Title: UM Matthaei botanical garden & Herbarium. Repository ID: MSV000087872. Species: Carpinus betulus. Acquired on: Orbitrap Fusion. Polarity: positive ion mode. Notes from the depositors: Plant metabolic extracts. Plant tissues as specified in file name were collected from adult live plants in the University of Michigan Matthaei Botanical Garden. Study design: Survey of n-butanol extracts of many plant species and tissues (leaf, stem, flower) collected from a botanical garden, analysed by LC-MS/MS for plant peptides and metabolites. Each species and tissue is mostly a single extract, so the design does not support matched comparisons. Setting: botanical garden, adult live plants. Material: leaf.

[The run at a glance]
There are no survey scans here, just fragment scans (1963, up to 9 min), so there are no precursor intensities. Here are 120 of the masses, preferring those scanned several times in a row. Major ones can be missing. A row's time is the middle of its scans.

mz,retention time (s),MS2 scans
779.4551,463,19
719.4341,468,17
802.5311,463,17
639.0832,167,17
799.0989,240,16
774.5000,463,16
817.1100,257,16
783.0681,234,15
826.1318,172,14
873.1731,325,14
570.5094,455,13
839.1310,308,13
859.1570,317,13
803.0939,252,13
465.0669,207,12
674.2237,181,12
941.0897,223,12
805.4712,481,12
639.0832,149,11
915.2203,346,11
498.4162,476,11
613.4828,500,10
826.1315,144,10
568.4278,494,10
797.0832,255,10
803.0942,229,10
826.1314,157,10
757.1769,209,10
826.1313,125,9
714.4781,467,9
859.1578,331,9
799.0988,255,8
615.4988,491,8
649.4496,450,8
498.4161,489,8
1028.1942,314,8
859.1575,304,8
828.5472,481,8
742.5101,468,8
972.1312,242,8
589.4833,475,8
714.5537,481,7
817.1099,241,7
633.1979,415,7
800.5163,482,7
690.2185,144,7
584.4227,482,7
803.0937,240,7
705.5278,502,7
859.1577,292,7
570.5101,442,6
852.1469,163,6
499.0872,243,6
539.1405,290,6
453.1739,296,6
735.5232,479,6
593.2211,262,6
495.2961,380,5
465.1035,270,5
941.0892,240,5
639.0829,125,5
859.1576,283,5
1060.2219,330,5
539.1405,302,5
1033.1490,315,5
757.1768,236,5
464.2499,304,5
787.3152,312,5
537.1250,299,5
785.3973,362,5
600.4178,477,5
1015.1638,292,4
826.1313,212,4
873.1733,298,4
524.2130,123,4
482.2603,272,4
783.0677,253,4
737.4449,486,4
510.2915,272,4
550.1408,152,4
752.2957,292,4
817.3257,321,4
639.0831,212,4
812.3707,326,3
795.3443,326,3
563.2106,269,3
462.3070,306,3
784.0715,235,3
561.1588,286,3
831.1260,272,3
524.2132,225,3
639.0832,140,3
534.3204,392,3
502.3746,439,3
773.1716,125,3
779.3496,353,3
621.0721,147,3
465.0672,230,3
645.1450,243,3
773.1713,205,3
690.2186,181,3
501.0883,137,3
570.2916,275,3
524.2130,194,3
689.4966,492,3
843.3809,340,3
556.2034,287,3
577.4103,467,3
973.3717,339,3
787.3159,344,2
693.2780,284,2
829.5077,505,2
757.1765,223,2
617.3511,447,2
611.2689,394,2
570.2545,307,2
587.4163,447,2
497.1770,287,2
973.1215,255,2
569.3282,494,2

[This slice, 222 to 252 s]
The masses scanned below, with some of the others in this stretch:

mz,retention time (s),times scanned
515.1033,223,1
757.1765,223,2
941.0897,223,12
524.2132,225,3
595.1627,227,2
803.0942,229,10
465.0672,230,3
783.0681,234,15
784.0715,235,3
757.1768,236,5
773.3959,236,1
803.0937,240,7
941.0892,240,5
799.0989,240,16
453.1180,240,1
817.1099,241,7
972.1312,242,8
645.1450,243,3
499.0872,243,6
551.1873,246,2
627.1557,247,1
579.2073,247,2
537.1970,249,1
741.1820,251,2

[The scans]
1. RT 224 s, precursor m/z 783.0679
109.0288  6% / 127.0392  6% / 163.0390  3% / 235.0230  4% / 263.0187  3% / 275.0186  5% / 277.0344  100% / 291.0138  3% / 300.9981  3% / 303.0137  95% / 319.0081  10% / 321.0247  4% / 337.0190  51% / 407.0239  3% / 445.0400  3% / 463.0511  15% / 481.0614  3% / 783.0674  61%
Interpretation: C34H23O22+; most likely C34H22O22 as [M+H]+. No structure assigned.
Assigned peaks:
  109.0288 C6H5O2+
  235.0230 C11H7O6+
  275.0186 C13H7O7+
  277.0344 C13H9O7+
  337.0190 C14H9O10+
  463.0511 C20H15O13+
  783.0674 C34H23O22+ precursor

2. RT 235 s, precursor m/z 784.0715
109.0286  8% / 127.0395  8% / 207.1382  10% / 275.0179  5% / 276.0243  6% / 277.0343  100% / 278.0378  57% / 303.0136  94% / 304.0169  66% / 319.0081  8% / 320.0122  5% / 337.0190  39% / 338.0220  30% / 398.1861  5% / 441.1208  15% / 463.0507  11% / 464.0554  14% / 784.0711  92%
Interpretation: The ion is C34H23O22+. What was isolated is the M+1 isotope of that ion.

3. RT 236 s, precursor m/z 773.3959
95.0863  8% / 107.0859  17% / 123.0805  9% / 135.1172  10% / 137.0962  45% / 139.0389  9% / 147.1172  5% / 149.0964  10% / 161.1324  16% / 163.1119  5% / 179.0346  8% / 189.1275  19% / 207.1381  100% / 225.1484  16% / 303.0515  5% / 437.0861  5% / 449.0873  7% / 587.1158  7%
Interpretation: The ion is C38H61O16+.
Assigned peaks:
  95.0863 C7H11+
  107.0859 C8H11+
  123.0805 C8H11O+
  135.1172 C10H15+
  137.0962 C9H13O+
  139.0389 C7H7O3+
  147.1172 C11H15+
  149.0964 C10H13O+
  161.1324 C12H17+
  163.1119 C11H15O+
  179.0346 C9H7O4+
  189.1275 C13H17O+
  207.1381 C13H19O2+
  225.1484 C13H21O3+
  303.0515 C15H11O7+

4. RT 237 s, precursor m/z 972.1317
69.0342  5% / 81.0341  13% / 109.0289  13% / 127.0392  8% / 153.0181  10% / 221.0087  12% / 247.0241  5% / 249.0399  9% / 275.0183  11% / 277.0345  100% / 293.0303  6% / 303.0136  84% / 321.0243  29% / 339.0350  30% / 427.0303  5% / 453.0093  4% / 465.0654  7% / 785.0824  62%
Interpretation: Tentatively O=C(O)CC1C(=O)Oc2c(O)c(O)cc3c2C1C(O)C(=O)OC1C2COC(=O)c4cc(O)c(O)c(O)c4-c4c(cc(O)c(O)c4O)C(=O)OC1C(OC3=O)C(OC(=O)c1cc(O)c(O)c(O)c1)O2 or a related isomer (C41H30O27, [M+NH4]+).
Assigned peaks:
  69.0342 C4H5O+
  81.0341 C5H5O+
  109.0289 C6H5O2+
  153.0181 C7H5O4+
  247.0241 C12H7O6+
  249.0399 C12H9O6+
  275.0183 C13H7O7+
  277.0345 C13H9O7+
  293.0303 C13H9O8+
  321.0243 C14H9O9+
  339.0350 C14H11O10+
  427.0303 C20H11O11+
  465.0654 C20H17O13+
  785.0824 C34H25O22+

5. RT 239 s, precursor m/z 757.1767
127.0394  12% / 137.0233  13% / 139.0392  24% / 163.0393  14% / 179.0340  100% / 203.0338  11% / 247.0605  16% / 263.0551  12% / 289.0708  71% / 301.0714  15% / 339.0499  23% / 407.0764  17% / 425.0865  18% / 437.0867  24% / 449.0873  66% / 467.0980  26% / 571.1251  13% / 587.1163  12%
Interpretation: C39H33O16+; most likely C39H32O16 as [M+H]+. No structure assigned. Class: Flavonoids.
Assigned peaks:
  137.0233 C7H5O3+
  139.0392 C7H7O3+
  163.0393 C9H7O3+
  179.0340 C9H7O4+
  203.0338 C11H7O4+
  247.0605 C13H11O5+
  263.0551 C13H11O6+
  289.0708 C15H13O6+
  301.0714 C16H13O6+
  339.0499 C18H11O7+
  407.0764 C22H15O8+
  425.0865 C22H17O9+
  437.0867 C23H17O9+
  449.0873 C24H17O9+
  467.0980 C24H19O10+
  571.1251 C31H23O11+
  587.1163 C31H23O12+

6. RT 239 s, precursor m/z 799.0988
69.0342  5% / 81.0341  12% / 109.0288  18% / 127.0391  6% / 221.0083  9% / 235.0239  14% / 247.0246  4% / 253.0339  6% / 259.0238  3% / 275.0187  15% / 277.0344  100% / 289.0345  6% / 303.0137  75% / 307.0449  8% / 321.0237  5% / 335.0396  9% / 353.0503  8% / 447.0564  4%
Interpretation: C35H27O22+; most likely C35H26O22 as [M+H]+. No structure assigned.
Assigned peaks:
  69.0342 C4H5O+
  81.0341 C5H5O+
  109.0288 C6H5O2+
  235.0239 C11H7O6+
  253.0339 C11H9O7+
  275.0187 C13H7O7+
  277.0344 C13H9O7+
  289.0345 C14H9O7+
  307.0449 C14H11O8+
  321.0237 C14H9O9+
  335.0396 C15H11O9+
  353.0503 C15H13O10+

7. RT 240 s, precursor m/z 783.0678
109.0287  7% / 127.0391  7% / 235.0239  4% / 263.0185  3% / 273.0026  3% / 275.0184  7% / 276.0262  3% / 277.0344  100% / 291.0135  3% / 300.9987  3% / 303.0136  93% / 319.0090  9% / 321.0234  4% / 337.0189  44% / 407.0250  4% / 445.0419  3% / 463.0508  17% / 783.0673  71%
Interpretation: C34H23O22+; most likely C34H22O22 as [M+H]+. No structure assigned.
Assigned peaks:
  109.0287 C6H5O2+
  235.0239 C11H7O6+
  275.0184 C13H7O7+
  277.0344 C13H9O7+
  337.0189 C14H9O10+
  463.0508 C20H15O13+
  783.0673 C34H23O22+ precursor

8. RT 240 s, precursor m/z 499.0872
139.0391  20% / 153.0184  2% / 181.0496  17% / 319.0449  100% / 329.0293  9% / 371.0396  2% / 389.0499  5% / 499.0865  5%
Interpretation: C24H19O12+; most likely C24H18O12 as [M+H]+. No structure assigned.
Assigned peaks:
  139.0391 C7H7O3+
  181.0496 C9H9O4+
  319.0449 C15H11O8+
  329.0293 C16H9O8+
  389.0499 C18H13O10+
  499.0865 C24H19O12+ precursor

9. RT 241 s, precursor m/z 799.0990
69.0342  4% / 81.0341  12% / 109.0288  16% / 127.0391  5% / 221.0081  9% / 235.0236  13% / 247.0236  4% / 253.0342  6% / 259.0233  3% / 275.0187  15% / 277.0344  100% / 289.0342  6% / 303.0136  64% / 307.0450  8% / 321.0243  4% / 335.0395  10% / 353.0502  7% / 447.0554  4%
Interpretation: C35H27O22+; most likely C35H26O22 as [M+H]+. No structure assigned.
Assigned peaks:
  69.0342 C4H5O+
  81.0341 C5H5O+
  109.0288 C6H5O2+
  235.0236 C11H7O6+
  253.0342 C11H9O7+
  275.0187 C13H7O7+
  277.0344 C13H9O7+
  289.0342 C14H9O7+
  307.0450 C14H11O8+
  321.0243 C14H9O9+
  335.0395 C15H11O9+
  353.0502 C15H13O10+

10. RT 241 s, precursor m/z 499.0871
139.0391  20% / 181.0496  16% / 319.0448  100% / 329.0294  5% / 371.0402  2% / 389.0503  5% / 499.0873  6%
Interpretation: The ion is C24H19O12+.
Assigned peaks:
  139.0391 C7H7O3+
  181.0496 C9H9O4+
  319.0448 C15H11O8+
  329.0294 C16H9O8+
  389.0503 C18H13O10+
  499.0873 C24H19O12+ precursor

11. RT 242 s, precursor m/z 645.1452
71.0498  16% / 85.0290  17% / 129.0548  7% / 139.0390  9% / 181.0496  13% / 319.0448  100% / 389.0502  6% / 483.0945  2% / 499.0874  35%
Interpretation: Tentative composition C30H29O16+.
Assigned peaks:
  71.0498 C4H7O+
  85.0290 C4H5O2+
  129.0548 C6H9O3+
  139.0390 C7H7O3+
  181.0496 C9H9O4+
  319.0448 C15H11O8+
  389.0502 C18H13O10+
  499.0874 C24H19O12+

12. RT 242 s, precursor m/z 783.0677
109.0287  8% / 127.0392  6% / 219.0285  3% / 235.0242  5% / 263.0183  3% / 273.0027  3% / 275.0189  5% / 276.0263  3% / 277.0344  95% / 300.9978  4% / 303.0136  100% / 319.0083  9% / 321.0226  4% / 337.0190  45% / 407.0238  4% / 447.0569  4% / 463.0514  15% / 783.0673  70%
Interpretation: C34H23O22+; most likely C34H22O22 as [M+H]+. No structure assigned.
Assigned peaks:
  109.0287 C6H5O2+
  235.0242 C11H7O6+
  275.0189 C13H7O7+
  277.0344 C13H9O7+
  337.0190 C14H9O10+
  463.0514 C20H15O13+
  783.0673 C34H23O22+ precursor

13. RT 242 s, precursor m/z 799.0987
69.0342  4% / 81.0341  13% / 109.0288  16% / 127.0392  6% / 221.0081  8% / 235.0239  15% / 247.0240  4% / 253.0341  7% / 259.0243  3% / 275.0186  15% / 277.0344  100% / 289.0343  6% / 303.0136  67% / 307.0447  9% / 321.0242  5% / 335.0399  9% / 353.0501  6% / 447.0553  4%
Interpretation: C35H27O22+; most likely C35H26O22 as [M+H]+. No structure assigned.
Assigned peaks:
  69.0342 C4H5O+
  81.0341 C5H5O+
  109.0288 C6H5O2+
  235.0239 C11H7O6+
  247.0240 C12H7O6+
  253.0341 C11H9O7+
  275.0186 C13H7O7+
  277.0344 C13H9O7+
  289.0343 C14H9O7+
  307.0447 C14H11O8+
  321.0242 C14H9O9+
  335.0399 C15H11O9+
  353.0501 C15H13O10+

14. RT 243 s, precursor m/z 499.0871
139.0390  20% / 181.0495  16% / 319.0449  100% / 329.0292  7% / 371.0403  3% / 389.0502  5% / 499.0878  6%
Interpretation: The ion is C24H19O12+.
Assigned peaks:
  139.0390 C7H7O3+
  181.0495 C9H9O4+
  319.0449 C15H11O8+
  329.0292 C16H9O8+
  389.0502 C18H13O10+
  499.0878 C24H19O12+ precursor

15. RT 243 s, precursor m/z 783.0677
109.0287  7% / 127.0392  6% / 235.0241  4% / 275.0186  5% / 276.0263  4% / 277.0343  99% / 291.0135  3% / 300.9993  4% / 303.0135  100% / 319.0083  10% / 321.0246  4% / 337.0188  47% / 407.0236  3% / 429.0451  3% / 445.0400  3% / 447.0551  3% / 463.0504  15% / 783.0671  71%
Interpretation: C34H23O22+; most likely C34H22O22 as [M+H]+. No structure assigned.
Assigned peaks:
  109.0287 C6H5O2+
  235.0241 C11H7O6+
  275.0186 C13H7O7+
  277.0343 C13H9O7+
  337.0188 C14H9O10+
  463.0504 C20H15O13+
  783.0671 C34H23O22+ precursor

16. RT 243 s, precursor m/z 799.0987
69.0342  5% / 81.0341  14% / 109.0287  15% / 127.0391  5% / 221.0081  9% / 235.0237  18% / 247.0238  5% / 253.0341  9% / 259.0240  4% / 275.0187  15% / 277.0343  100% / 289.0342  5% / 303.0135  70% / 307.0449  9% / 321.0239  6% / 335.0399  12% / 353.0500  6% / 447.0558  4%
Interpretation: C35H27O22+; most likely C35H26O22 as [M+H]+. No structure assigned.
Assigned peaks:
  69.0342 C4H5O+
  81.0341 C5H5O+
  109.0287 C6H5O2+
  235.0237 C11H7O6+
  247.0238 C12H7O6+
  253.0341 C11H9O7+
  259.0240 C13H7O6+
  275.0187 C13H7O7+
  277.0343 C13H9O7+
  289.0342 C14H9O7+
  307.0449 C14H11O8+
  321.0239 C14H9O9+
  335.0399 C15H11O9+
  353.0500 C15H13O10+

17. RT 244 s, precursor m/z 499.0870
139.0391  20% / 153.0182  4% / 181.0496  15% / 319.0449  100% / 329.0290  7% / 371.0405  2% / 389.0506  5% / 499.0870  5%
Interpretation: The ion is C24H19O12+.
Assigned peaks:
  139.0391 C7H7O3+
  181.0496 C9H9O4+
  319.0449 C15H11O8+
  329.0290 C16H9O8+
  389.0506 C18H13O10+
  499.0870 C24H19O12+ precursor

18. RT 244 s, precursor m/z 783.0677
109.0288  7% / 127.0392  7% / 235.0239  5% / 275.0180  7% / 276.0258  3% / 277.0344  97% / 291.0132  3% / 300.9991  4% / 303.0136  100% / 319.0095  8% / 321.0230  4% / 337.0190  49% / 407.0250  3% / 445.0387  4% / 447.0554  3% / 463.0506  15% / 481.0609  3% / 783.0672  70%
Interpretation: C34H23O22+; most likely C34H22O22 as [M+H]+. No structure assigned. Class: Tannins.
Assigned peaks:
  109.0288 C6H5O2+
  235.0239 C11H7O6+
  275.0180 C13H7O7+
  277.0344 C13H9O7+
  337.0190 C14H9O10+
  463.0506 C20H15O13+
  783.0672 C34H23O22+ precursor

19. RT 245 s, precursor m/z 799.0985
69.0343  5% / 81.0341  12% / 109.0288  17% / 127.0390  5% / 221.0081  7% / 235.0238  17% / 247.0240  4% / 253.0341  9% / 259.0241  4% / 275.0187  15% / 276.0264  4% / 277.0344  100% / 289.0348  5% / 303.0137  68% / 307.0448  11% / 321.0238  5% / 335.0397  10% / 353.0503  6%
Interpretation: C35H27O22+; most likely C35H26O22 as [M+H]+. No structure assigned.
Assigned peaks:
  69.0343 C4H5O+
  81.0341 C5H5O+
  109.0288 C6H5O2+
  235.0238 C11H7O6+
  247.0240 C12H7O6+
  253.0341 C11H9O7+
  259.0241 C13H7O6+
  275.0187 C13H7O7+
  277.0344 C13H9O7+
  289.0348 C14H9O7+
  307.0448 C14H11O8+
  321.0238 C14H9O9+
  335.0397 C15H11O9+
  353.0503 C15H13O10+

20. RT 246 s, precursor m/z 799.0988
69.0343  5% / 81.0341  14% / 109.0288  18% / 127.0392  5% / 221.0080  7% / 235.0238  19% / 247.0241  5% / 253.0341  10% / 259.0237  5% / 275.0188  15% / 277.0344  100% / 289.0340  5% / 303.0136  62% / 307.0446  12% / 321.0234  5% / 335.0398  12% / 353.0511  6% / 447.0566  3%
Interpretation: C35H27O22+; most likely C35H26O22 as [M+H]+. No structure assigned.
Assigned peaks:
  69.0343 C4H5O+
  81.0341 C5H5O+
  109.0288 C6H5O2+
  235.0238 C11H7O6+
  247.0241 C12H7O6+
  253.0341 C11H9O7+
  259.0237 C13H7O6+
  275.0188 C13H7O7+
  277.0344 C13H9O7+
  289.0340 C14H9O7+
  307.0446 C14H11O8+
  321.0234 C14H9O9+
  335.0398 C15H11O9+
  353.0511 C15H13O10+

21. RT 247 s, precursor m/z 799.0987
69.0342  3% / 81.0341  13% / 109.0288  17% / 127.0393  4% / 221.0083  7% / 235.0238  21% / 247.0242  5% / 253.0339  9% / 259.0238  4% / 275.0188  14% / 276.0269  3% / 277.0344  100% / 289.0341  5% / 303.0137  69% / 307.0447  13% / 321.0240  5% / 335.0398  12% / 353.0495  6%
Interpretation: The ion is C35H27O22+.
Assigned peaks:
  81.0341 C5H5O+
  109.0288 C6H5O2+
  235.0238 C11H7O6+
  247.0242 C12H7O6+
  253.0339 C11H9O7+
  275.0188 C13H7O7+
  277.0344 C13H9O7+
  289.0341 C14H9O7+
  307.0447 C14H11O8+
  321.0240 C14H9O9+
  335.0398 C15H11O9+
  353.0495 C15H13O10+

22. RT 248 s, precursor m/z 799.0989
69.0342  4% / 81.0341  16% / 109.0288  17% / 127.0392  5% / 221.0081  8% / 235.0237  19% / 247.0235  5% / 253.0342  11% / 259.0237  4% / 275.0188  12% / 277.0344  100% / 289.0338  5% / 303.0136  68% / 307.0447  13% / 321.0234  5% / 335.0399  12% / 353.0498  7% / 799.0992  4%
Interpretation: C35H27O22+; most likely C35H26O22 as [M+H]+. No structure assigned.
Assigned peaks:
  69.0342 C4H5O+
  81.0341 C5H5O+
  109.0288 C6H5O2+
  235.0237 C11H7O6+
  247.0235 C12H7O6+
  253.0342 C11H9O7+
  259.0237 C13H7O6+
  275.0188 C13H7O7+
  277.0344 C13H9O7+
  289.0338 C14H9O7+
  307.0447 C14H11O8+
  321.0234 C14H9O9+
  335.0399 C15H11O9+
  353.0498 C15H13O10+
  799.0992 C35H27O22+ precursor

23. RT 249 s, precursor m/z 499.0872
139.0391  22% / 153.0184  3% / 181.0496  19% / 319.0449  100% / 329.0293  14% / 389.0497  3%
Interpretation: C24H19O12+; most likely C24H18O12 as [M+H]+. No structure assigned.
Assigned peaks:
  139.0391 C7H7O3+
  181.0496 C9H9O4+
  319.0449 C15H11O8+
  329.0293 C16H9O8+

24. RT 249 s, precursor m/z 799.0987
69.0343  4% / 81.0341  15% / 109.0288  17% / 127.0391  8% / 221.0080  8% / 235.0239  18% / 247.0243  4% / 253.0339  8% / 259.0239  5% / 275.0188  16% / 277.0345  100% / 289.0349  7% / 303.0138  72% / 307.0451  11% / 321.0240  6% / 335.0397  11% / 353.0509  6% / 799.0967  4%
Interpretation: C35H27O22+; most likely C35H26O22 as [M+H]+. No structure assigned. Class: Tannins.
Assigned peaks:
  69.0343 C4H5O+
  81.0341 C5H5O+
  109.0288 C6H5O2+
  235.0239 C11H7O6+
  247.0243 C12H7O6+
  253.0339 C11H9O7+
  259.0239 C13H7O6+
  275.0188 C13H7O7+
  277.0345 C13H9O7+
  289.0349 C14H9O7+
  307.0451 C14H11O8+
  321.0240 C14H9O9+
  335.0397 C15H11O9+
  353.0509 C15H13O10+
  799.0967 C35H27O22+ precursor

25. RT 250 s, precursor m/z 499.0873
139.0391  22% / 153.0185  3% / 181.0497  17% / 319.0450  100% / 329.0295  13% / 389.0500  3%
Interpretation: C24H19O12+; most likely C24H18O12 as [M+H]+. No structure assigned.
Assigned peaks:
  139.0391 C7H7O3+
  181.0497 C9H9O4+
  319.0450 C15H11O8+
  329.0295 C16H9O8+

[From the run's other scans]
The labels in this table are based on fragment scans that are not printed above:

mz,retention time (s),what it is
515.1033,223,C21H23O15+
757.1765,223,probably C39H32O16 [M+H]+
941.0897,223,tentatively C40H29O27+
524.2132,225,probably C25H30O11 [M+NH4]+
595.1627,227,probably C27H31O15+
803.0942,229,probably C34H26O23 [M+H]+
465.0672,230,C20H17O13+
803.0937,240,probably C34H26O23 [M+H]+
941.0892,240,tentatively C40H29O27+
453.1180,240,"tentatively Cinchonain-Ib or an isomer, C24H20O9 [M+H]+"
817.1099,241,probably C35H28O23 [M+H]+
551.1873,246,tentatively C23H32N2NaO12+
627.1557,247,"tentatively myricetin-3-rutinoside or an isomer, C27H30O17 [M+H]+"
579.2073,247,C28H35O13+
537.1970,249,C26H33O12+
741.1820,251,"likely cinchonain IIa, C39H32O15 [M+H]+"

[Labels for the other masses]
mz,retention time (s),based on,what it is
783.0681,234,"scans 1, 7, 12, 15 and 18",probably C34H22O22 [M+H]+
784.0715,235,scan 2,perhaps an isotope peak of C34H23O22+
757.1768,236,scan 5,probably C39H32O16 [M+H]+
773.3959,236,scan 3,C38H61O16+
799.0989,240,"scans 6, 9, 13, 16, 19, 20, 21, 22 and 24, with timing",probably [M+H-H2O]+ of the molecule that gives 817.1099 (C35H28O23)
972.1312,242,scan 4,"tentatively O=C(O)CC1C(=O)Oc2c(O)c(O)cc3c2C1C(O)C(=O)OC1C2COC(=O)c4cc(O)c(O)c(O)c4-c4c(cc(O)c(O)c4O)C(=O)OC1C(OC3=O)C(OC(=O)c1cc(O)c(O)c(O)c1)O2 or an isomer, C41H30O27 [M+NH4]+"
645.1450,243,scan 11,tentatively C30H29O16+
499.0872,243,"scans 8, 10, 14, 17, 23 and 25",probably C24H18O12 [M+H]+

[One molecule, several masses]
- At 241 s, 2 masses probably come from one molecule, C35H28O23: 817.1099 [M+H]+ and 799.0989 [M+H-H2O]+.